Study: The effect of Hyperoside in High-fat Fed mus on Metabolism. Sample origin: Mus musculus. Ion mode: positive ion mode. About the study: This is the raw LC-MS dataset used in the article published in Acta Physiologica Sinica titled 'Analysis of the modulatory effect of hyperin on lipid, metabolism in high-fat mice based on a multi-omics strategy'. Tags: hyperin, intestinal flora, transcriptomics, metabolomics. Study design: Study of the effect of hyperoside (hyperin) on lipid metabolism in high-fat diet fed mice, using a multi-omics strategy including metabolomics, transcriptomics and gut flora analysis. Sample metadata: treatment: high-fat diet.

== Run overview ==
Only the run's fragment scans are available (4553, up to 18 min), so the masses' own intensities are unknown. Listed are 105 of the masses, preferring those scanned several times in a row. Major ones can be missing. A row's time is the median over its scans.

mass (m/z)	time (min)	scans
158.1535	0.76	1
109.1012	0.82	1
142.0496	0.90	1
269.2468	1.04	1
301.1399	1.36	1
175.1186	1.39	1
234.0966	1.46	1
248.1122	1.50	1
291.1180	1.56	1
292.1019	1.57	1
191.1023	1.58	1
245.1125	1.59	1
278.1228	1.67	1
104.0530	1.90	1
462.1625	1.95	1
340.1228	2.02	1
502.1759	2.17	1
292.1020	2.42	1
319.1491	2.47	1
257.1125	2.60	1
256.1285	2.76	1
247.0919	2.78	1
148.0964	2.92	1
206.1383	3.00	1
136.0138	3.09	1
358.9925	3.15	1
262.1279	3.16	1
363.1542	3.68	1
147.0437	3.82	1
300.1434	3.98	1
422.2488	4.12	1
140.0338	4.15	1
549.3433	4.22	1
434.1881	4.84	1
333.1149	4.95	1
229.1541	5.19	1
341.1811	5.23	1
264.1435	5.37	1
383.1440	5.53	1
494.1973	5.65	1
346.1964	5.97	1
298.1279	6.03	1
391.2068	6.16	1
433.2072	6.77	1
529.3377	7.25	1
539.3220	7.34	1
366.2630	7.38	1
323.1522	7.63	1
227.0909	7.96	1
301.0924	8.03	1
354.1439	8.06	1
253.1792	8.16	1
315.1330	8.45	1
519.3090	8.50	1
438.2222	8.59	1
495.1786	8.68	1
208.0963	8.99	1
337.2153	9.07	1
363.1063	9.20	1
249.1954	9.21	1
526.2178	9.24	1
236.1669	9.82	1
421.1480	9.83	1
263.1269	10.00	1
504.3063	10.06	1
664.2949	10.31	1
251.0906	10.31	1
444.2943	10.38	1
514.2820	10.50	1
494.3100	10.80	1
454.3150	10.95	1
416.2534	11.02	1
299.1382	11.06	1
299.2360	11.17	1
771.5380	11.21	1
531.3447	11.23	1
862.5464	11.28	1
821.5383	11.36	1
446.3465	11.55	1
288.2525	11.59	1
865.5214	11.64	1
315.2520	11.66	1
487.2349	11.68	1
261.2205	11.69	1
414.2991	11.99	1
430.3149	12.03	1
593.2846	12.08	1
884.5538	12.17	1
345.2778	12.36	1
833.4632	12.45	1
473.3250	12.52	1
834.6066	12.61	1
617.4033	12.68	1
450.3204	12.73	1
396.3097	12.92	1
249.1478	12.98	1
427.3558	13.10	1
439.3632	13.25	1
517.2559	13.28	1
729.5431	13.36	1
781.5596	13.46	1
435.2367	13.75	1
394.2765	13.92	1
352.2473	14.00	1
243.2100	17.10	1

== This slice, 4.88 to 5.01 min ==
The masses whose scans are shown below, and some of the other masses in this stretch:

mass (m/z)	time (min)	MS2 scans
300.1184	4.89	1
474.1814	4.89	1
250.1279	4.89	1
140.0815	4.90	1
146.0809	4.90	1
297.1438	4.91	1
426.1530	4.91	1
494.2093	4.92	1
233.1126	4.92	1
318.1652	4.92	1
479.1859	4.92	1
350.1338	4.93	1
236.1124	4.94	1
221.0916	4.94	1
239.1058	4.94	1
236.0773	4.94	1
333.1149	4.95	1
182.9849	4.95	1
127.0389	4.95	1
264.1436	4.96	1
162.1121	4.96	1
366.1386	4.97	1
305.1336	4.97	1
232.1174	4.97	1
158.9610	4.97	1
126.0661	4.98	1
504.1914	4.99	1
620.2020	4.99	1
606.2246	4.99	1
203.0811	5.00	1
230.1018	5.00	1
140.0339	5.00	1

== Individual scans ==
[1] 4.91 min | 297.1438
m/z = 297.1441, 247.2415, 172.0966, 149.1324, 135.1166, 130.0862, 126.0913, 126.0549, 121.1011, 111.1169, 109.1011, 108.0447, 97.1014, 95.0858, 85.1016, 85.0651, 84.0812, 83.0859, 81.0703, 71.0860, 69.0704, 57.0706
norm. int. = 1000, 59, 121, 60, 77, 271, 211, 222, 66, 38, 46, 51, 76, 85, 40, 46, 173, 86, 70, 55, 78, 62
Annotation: Tentative composition C14H21N2O5+. (p = 0.70).
Peak assignments:
m/z 297.1441 C14H21N2O5+ (precursor)
m/z 172.0966 C8H14NO3+
m/z 149.1324 C11H17+
m/z 135.1166 C10H15+
m/z 130.0862 C6H12NO2+
m/z 126.0913 C7H12NO+
m/z 126.0549 C6H8NO2+
m/z 121.1011 C9H13+
m/z 111.1169 C8H15+
m/z 109.1011 C8H13+
m/z 108.0447 C6H6NO+
m/z 97.1014 C7H13+
m/z 95.0858 C7H11+
m/z 85.1016 C6H13+
m/z 85.0651 C5H9O+
m/z 84.0812 C5H10N+
m/z 83.0859 C6H11+
m/z 81.0703 C6H9+
m/z 71.0860 C5H11+
m/z 69.0704 C5H9+
m/z 57.0706 C4H9+

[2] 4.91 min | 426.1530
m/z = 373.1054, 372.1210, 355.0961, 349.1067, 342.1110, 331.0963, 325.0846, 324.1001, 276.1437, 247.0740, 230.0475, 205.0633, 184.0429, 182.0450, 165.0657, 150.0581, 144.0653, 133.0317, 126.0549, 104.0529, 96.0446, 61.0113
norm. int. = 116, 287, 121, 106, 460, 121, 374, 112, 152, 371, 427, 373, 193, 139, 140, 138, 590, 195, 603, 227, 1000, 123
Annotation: Ion C15H28N3O9S+, likely [M+H]+ of C15H27N3O9S; structure open. (p = 0.94).
Peak assignments:
m/z 373.1054 C15H21N2O7S+ loss of 2 H2O + NH3
m/z 372.1210 C15H22N3O6S+ loss of 3 H2O
m/z 355.0961 C15H19N2O6S+
m/z 349.1067 C13H21N2O7S+ loss of C2H7NO2
m/z 342.1110 C14H20N3O5S+
m/z 331.0963 C13H19N2O6S+
m/z 325.0846 C14H17N2O5S+
m/z 324.1001 C14H18N3O4S+
m/z 276.1437 C12H22NO6+
m/z 247.0740 C9H15N2O4S+
m/z 230.0475 C9H12NO4S+
m/z 184.0429 C8H10NO2S+
m/z 182.0450 C8H8NO4+
m/z 165.0657 C8H9N2O2+
m/z 150.0581 C5H12NO2S+
m/z 144.0653 C6H10NO3+
m/z 133.0317 C5H9O2S+
m/z 126.0549 C6H8NO2+
m/z 104.0529 C4H10NS+
m/z 96.0446 C5H6NO+
m/z 61.0113 C2H5S+

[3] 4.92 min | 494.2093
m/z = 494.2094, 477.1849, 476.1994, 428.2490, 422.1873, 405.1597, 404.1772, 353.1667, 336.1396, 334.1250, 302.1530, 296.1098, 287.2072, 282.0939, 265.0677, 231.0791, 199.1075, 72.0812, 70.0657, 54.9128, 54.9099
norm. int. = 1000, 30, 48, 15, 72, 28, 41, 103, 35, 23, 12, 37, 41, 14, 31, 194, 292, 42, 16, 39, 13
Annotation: Precursor loses NH3 to 477.1849, H2O to 476.1994. Fragments with one fitting formula: 72.0812 C4H10N+. No formula scored well. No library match.

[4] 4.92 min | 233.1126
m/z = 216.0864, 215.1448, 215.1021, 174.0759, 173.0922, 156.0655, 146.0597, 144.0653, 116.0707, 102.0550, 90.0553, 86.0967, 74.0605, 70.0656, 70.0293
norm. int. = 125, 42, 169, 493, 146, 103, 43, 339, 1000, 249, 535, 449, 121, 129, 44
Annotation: Ion C9H17N2O5+, likely [M+H]+ of C9H16N2O5; structure open. (p = 0.92). Class: Carboxylic acids and derivatives.
Peak assignments:
m/z 216.0864 C9H14NO5+ loss of NH3
m/z 215.1021 C9H15N2O4+ loss of H2O
m/z 174.0759 C7H12NO4+ loss of C2H5NO
m/z 173.0922 C7H13N2O3+ loss of C2H4O2
m/z 156.0655 C7H10NO3+ loss of C2H7NO2
m/z 144.0653 C6H10NO3+ loss of C3H7NO2
m/z 116.0707 C5H10NO2+
m/z 102.0550 C4H8NO2+
m/z 90.0553 C3H8NO2+
m/z 86.0967 C5H12N+
m/z 74.0605 C3H8NO+
m/z 70.0656 C4H8N+
m/z 70.0293 C3H4NO+

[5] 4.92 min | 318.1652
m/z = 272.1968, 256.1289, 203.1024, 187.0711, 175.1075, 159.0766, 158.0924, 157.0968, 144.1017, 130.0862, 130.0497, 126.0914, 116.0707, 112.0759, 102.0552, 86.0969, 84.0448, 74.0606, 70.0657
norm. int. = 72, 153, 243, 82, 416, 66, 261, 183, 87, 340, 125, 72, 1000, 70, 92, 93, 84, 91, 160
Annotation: Ion C13H24N3O6+, likely [M+H]+ of C13H23N3O6; structure open. (p = 0.96). Class: Carboxylic acids and derivatives.
Possible structures for C13H23N3O6 [M+H]+ (probability):
Thr-Thr-Pro, CC(O)C(N)C(=O)NC(C(=O)N1CCCC1C(=O)O)C(C)O 0.20
something else 0.80
Peak assignments:
m/z 256.1289 C11H18N3O4+ loss of C2H6O2
m/z 203.1024 C8H15N2O4+
m/z 187.0711 C7H11N2O4+
m/z 175.1075 C7H15N2O3+
m/z 159.0766 C6H11N2O3+
m/z 158.0924 C6H12N3O2+
m/z 157.0968 C7H13N2O2+
m/z 144.1017 C7H14NO2+
m/z 130.0862 C6H12NO2+
m/z 130.0497 C5H8NO3+
m/z 126.0914 C7H12NO+
m/z 116.0707 C5H10NO2+
m/z 112.0759 C6H10NO+
m/z 102.0552 C4H8NO2+
m/z 86.0969 C5H12N+
m/z 84.0448 C4H6NO+
m/z 74.0606 C3H8NO+
m/z 70.0657 C4H8N+

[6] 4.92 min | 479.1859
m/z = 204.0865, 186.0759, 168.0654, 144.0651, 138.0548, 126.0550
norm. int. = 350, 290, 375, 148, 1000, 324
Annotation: [M+H-H2O]+ of C19H32N2O13; probably (NAG)(NAM)-None, CC(=O)NC1C(OC2C(CO)OC(O)C(NC(C)=O)C2OC(C)C(=O)O)OC(CO)C(O)C1O or a near isomer. (p = 0.82). Class: Organooxygen compounds.
Possible structures (probability):
(NAG)(NAM)-None, CC(=O)NC1C(OC2C(CO)OC(O)C(NC(C)=O)C2OC(C)C(=O)O)OC(CO)C(O)C1O as [M+H-H2O]+ 0.24
(NAG)(anNAM)-None, CC(=O)NC1C(OC2C3COC(O3)C(NC(C)=O)C2OC(C)C(=O)O)OC(CO)C(O)C1O as [M+H]+ 0.07
beta-MurNAc-(1->4)-GlcpNAc, CC(=O)NC1C(O)OC(CO)C(OC2OC(CO)C(O)C(OC(C)C(=O)O)C2NC(C)=O)C1O as [M+H-H2O]+ 0.07
CC(=O)NC1C(OC(=O)C(C)OC2C(O)C(CO)OC(O)C2NC(C)=O)OC(CO)C(O)C1O as [M+H-H2O]+ 0.03
something else 0.59
Peak assignments:
m/z 204.0865 C8H14NO5+
m/z 186.0759 C8H12NO4+
m/z 168.0654 C8H10NO3+
m/z 144.0651 C6H10NO3+
m/z 138.0548 C7H8NO2+
m/z 126.0550 C6H8NO2+

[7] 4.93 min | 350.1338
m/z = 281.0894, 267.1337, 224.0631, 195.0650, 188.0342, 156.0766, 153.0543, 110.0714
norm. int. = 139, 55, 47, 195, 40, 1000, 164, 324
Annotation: Ion C16H20N3O6+, likely [M+H]+ of C16H19N3O6; structure open. (p = 0.98). Class: Carboxylic acids and derivatives.
Peak assignments:
m/z 281.0894 C13H15NO6+•
m/z 267.1337 C13H19N2O4+ loss of C3HNO2
m/z 195.0650 C10H11O4+
m/z 188.0342 C10H6NO3+
m/z 156.0766 C6H10N3O2+
m/z 153.0543 C8H9O3+
m/z 110.0714 C5H8N3+

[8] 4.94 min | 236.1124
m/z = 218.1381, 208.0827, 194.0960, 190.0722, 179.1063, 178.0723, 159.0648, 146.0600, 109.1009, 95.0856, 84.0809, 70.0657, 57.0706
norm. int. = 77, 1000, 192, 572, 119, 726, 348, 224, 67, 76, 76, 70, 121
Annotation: Tentative composition C9H18NO6+. This spectrum alone may not be enough to confirm it.

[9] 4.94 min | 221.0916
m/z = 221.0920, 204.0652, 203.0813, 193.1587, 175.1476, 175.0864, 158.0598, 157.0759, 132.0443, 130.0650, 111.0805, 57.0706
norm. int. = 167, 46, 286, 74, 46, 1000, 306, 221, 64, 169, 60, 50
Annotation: Ion C11H13N2O3+, likely [M+H]+ of C11H12N2O3; structure open. (p = 0.93).
Possible structures for C11H12N2O3 [M+H]+ (probability):
Oxindolylalanine, NC(CC1C(=O)Nc2ccccc21)C(=O)O 0.37
O=C(O)C1CC2c3ccccc3NOC2N1 0.04
2-(3-amino-2-oxo-3,4-dihydro-1H-quinolin-4-yl)acetic acid, NC1C(=O)Nc2ccccc2C1CC(=O)O 0.04
O=C(O)C1CC2(O)c3ccccc3NC2N1 0.03
something else 0.52
Peak assignments:
m/z 221.0920 C11H13N2O3+ (precursor)
m/z 204.0652 C11H10NO3+ loss of NH3
m/z 203.0813 C11H11N2O2+ loss of H2O
m/z 175.0864 C10H11N2O+ loss of CH2O2
m/z 158.0598 C10H8NO+ loss of CH5NO2
m/z 157.0759 C10H9N2+ loss of CH2O2 + H2O
m/z 132.0443 C8H6NO+ loss of C3H7NO2
m/z 130.0650 C9H8N+ loss of C2H5NO3
m/z 111.0805 C7H11O+
m/z 57.0706 C4H9+

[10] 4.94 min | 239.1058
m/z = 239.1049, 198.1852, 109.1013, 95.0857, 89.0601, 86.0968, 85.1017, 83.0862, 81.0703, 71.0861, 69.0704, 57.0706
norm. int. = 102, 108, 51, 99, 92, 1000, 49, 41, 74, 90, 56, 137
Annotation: Tentative composition C8H19N2O4S+. This spectrum alone may not be enough to confirm it. (p = 0.69).
Peak assignments:
m/z 239.1049 C8H19N2O4S+ (precursor)
m/z 109.1013 C8H13+
m/z 95.0857 C7H11+
m/z 89.0601 C4H9O2+
m/z 86.0968 C5H12N+
m/z 85.1017 C6H13+
m/z 83.0862 C6H11+
m/z 81.0703 C6H9+
m/z 71.0861 C5H11+
m/z 69.0704 C5H9+
m/z 57.0706 C4H9+

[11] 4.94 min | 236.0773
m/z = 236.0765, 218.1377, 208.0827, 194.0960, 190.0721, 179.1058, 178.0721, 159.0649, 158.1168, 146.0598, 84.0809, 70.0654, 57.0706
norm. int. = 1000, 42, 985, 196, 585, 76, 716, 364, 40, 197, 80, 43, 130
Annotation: Ion formula C9H10N5O3+; adduct and structure open. (p = 0.98).
Peak assignments:
m/z 236.0765 C9H10N5O3+ (precursor)
m/z 208.0827 C8H10N5O2+ loss of CO
m/z 190.0721 C8H8N5O+ loss of CH2O2
m/z 178.0721 C7H8N5O+ loss of C2H2O2

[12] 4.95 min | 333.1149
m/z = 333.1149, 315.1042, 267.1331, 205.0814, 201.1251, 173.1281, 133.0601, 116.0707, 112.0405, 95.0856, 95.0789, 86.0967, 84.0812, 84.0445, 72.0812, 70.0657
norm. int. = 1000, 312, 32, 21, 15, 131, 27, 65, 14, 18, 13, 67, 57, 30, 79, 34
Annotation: Precursor loses H2O to 315.1042. Fragments with one fitting formula: 116.0707 C5H10NO2+, 95.0856 C7H11+, 86.0967 C5H12N+, 84.0812 C5H10N+, 84.0445 C4H6NO+, 72.0812 C4H10N+. Possible markers: 86.0967 (leucine or isoleucine immonium), 84.0812 (lysine or pipecolate immonium). No formula scored well. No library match.

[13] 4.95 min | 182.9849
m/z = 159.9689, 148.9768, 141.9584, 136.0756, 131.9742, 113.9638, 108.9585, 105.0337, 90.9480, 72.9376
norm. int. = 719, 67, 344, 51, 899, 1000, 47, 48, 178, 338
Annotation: Likely inorganic or metal-containing ion. (p = 0.80)

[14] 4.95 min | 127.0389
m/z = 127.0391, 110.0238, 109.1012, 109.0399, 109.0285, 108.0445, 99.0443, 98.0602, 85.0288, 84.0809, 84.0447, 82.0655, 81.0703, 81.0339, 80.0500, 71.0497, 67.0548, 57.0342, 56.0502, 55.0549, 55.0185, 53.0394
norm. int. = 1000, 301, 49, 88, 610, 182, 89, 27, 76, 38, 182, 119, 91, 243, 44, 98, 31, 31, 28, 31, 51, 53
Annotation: Ion formula C6H7O3+; adduct and structure open. (p = 0.98).
Peak assignments:
m/z 127.0391 C6H7O3+ (precursor)
m/z 109.0285 C6H5O2+ loss of H2O
m/z 99.0443 C5H7O2+ loss of CO
m/z 85.0288 C4H5O2+ loss of C2H2O
m/z 81.0339 C5H5O+ loss of CH2O2
m/z 71.0497 C4H7O+ loss of C2O2
m/z 57.0342 C3H5O+ loss of C3H2O2
m/z 55.0549 C4H7+ loss of C2O3
m/z 55.0185 C3H3O+ loss of C3H4O2
m/z 53.0394 C4H5+ loss of C2H2O3

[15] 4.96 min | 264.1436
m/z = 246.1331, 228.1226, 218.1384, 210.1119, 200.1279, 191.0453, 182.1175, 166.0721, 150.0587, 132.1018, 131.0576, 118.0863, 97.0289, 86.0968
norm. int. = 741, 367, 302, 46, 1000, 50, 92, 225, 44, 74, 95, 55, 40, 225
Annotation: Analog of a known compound (CC(C)(C)C(N)C(=O)OCC(=O)C(O)C(O)C(O)CO); mass difference -30.0106, -CH2O. So [M+H]+ of C11H21NO6. The scaffold is a hypothesis.
Peak assignments:
m/z 246.1331 C11H20NO5+ loss of H2O
m/z 228.1226 C11H18NO4+ loss of 2 H2O
m/z 218.1384 C10H20NO4+ loss of CH2O2
m/z 210.1119 C11H16NO3+ loss of 3 H2O
m/z 200.1279 C10H18NO3+ loss of CH2O2 + H2O
m/z 182.1175 C10H16NO2+
m/z 132.1018 C6H14NO2+
m/z 97.0289 C5H5O2+
m/z 86.0968 C5H12N+

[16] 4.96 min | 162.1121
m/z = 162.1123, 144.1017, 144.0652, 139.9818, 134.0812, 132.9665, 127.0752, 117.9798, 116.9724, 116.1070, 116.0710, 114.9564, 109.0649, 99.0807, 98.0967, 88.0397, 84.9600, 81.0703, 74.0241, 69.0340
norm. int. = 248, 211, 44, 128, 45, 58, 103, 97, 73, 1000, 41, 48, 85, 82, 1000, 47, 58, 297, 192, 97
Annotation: Ion formula C7H16NO3+; adduct and structure open. (p = 1.00). Class: Carboxylic acids and derivatives.
Peak assignments:
m/z 162.1123 C7H16NO3+ (precursor)
m/z 144.1017 C7H14NO2+ loss of H2O
m/z 134.0812 C5H12NO3+ loss of C2H4
m/z 127.0752 C7H11O2+ loss of H2O + NH3
m/z 116.1070 C6H14NO+ loss of CH2O2
m/z 116.0710 C5H10NO2+ loss of C2H6O
m/z 109.0649 C7H9O+ loss of 2 H2O + NH3
m/z 99.0807 C6H11O+ loss of CH5NO2
m/z 98.0967 C6H12N+ loss of CH2O2 + H2O
m/z 88.0397 C3H6NO2+ loss of C4H10O
m/z 81.0703 C6H9+
m/z 74.0241 C2H4NO2+ loss of C5H12O
m/z 69.0340 C4H5O+

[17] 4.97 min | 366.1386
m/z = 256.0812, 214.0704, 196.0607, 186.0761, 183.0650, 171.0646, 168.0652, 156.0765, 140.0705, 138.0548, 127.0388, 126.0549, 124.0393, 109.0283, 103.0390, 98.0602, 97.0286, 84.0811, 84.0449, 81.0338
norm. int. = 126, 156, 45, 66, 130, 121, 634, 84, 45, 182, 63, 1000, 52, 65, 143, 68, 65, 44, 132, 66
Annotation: Ion C14H24NO10+, likely [M+H]+ of C14H23NO10; structure open. (p = 0.84).
Peak assignments:
m/z 256.0812 C11H14NO6+
m/z 214.0704 C9H12NO5+
m/z 196.0607 C9H10NO4+
m/z 186.0761 C8H12NO4+
m/z 183.0650 C9H11O4+
m/z 171.0646 C8H11O4+
m/z 168.0652 C8H10NO3+
m/z 140.0705 C7H10NO2+
m/z 138.0548 C7H8NO2+
m/z 127.0388 C6H7O3+
m/z 126.0549 C6H8NO2+
m/z 124.0393 C6H6NO2+
m/z 109.0283 C6H5O2+
m/z 103.0390 C4H7O3+
m/z 98.0602 C5H8NO+
m/z 97.0286 C5H5O2+
m/z 84.0811 C5H10N+
m/z 84.0449 C4H6NO+
m/z 81.0338 C5H5O+

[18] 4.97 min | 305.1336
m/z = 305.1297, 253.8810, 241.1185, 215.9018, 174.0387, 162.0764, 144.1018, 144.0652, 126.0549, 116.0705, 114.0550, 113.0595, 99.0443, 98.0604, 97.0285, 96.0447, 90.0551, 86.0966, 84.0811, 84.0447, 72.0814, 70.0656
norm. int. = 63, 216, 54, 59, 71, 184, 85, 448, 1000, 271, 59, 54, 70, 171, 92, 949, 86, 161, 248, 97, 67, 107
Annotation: Ion formula C12H21N2O7+; adduct and structure open. (p = 0.99).
Peak assignments:
m/z 241.1185 C11H17N2O4+ loss of CH2O2 + H2O
m/z 174.0387 C6H8NO5+
m/z 162.0764 C6H12NO4+
m/z 144.1018 C7H14NO2+
m/z 144.0652 C6H10NO3+
m/z 126.0549 C6H8NO2+
m/z 116.0705 C5H10NO2+
m/z 114.0550 C5H8NO2+
m/z 113.0595 C6H9O2+
m/z 99.0443 C5H7O2+
m/z 98.0604 C5H8NO+
m/z 97.0285 C5H5O2+
m/z 96.0447 C5H6NO+
m/z 90.0551 C3H8NO2+
m/z 86.0966 C5H12N+
m/z 84.0811 C5H10N+
m/z 84.0447 C4H6NO+
m/z 72.0814 C4H10N+
m/z 70.0656 C4H8N+

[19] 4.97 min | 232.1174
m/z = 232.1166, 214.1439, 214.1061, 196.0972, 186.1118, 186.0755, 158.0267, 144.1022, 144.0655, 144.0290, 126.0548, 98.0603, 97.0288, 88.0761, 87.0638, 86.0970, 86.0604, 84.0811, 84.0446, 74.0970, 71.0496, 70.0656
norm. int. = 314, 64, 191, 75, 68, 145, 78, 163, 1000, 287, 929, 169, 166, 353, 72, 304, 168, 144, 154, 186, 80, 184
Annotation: Ion formula C10H18NO5+; adduct and structure open. (p = 0.99).
Peak assignments:
m/z 232.1166 C10H18NO5+ (precursor)
m/z 196.0972 C10H14NO3+ loss of 2 H2O
m/z 186.1118 C9H16NO3+ loss of CH2O2
m/z 186.0755 C8H12NO4+ loss of C2H6O
m/z 144.1022 C7H14NO2+ loss of C3H4O3
m/z 144.0655 C6H10NO3+ loss of C4H8O2
m/z 144.0290 C5H6NO4+ loss of C5H12O
m/z 126.0548 C6H8NO2+
m/z 98.0603 C5H8NO+
m/z 97.0288 C5H5O2+
m/z 88.0761 C4H10NO+
m/z 86.0970 C5H12N+
m/z 86.0604 C4H8NO+
m/z 84.0811 C5H10N+
m/z 84.0446 C4H6NO+
m/z 74.0970 C4H12N+
m/z 71.0496 C4H7O+
m/z 70.0656 C4H8N+

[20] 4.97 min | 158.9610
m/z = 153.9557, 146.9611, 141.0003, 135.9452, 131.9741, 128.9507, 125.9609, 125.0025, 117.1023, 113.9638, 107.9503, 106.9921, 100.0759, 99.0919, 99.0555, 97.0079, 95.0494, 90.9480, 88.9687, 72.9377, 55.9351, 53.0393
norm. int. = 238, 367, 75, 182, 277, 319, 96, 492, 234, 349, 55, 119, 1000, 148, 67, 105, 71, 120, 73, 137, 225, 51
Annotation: Likely inorganic or metal-containing ion. (p = 0.80)

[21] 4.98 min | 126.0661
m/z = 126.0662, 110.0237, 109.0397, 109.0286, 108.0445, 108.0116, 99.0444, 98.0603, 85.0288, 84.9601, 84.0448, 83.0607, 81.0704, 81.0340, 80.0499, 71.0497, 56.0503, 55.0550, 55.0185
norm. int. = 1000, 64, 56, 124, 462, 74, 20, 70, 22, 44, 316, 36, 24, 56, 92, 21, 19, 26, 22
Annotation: Ion C5H8N3O+, likely [M+H]+ of C5H7N3O; structure open.

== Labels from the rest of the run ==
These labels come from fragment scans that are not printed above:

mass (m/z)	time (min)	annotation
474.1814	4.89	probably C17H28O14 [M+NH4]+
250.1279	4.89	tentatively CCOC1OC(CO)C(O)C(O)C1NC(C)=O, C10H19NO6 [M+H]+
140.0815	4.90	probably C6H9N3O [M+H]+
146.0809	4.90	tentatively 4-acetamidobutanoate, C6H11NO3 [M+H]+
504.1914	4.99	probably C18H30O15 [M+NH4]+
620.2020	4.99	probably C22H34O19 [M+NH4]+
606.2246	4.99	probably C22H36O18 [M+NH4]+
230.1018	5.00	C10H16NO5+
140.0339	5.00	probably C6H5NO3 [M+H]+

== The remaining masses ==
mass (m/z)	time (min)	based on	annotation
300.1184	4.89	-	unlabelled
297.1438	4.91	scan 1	tentatively C14H21N2O5+
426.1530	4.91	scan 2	probably C15H27N3O9S [M+H]+
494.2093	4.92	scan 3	unlabelled
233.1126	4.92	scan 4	probably C9H16N2O5 [M+H]+
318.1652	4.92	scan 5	probably C13H23N3O6 [M+H]+
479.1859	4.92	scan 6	likely (NAG)(NAM)-None or an isomer, C19H32N2O13 [M+H-H2O]+
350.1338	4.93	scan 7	probably C16H19N3O6 [M+H]+
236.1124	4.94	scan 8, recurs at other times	tentatively C9H18NO6+ (perhaps background, or a peak's tail)
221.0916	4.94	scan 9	probably C11H12N2O3 [M+H]+
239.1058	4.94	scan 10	tentatively C8H19N2O4S+
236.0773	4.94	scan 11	C9H10N5O3+
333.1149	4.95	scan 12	unlabelled
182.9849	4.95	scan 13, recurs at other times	probably an inorganic or metal-containing ion (perhaps background, or a peak's tail)
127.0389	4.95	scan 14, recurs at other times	C6H7O3+ (perhaps background, or a peak's tail)
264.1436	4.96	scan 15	probably C11H21NO6 [M+H]+
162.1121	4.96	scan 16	C7H16NO3+
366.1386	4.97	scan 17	probably C14H23NO10 [M+H]+
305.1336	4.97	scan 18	C12H21N2O7+
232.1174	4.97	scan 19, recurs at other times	C10H18NO5+ (perhaps background, or a peak's tail)
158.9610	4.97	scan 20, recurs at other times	probably an inorganic or metal-containing ion (perhaps background, or a peak's tail)
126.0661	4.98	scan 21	probably C5H7N3O [M+H]+
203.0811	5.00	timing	probably [M+H-H2O]+ of the molecule that gives 221.0916 (C11H12N2O3)

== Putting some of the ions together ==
- At 4.94 min, 2 masses probably come from one molecule, C11H12N2O3: 221.0916 [M+H]+ and 203.0811 [M+H-H2O]+.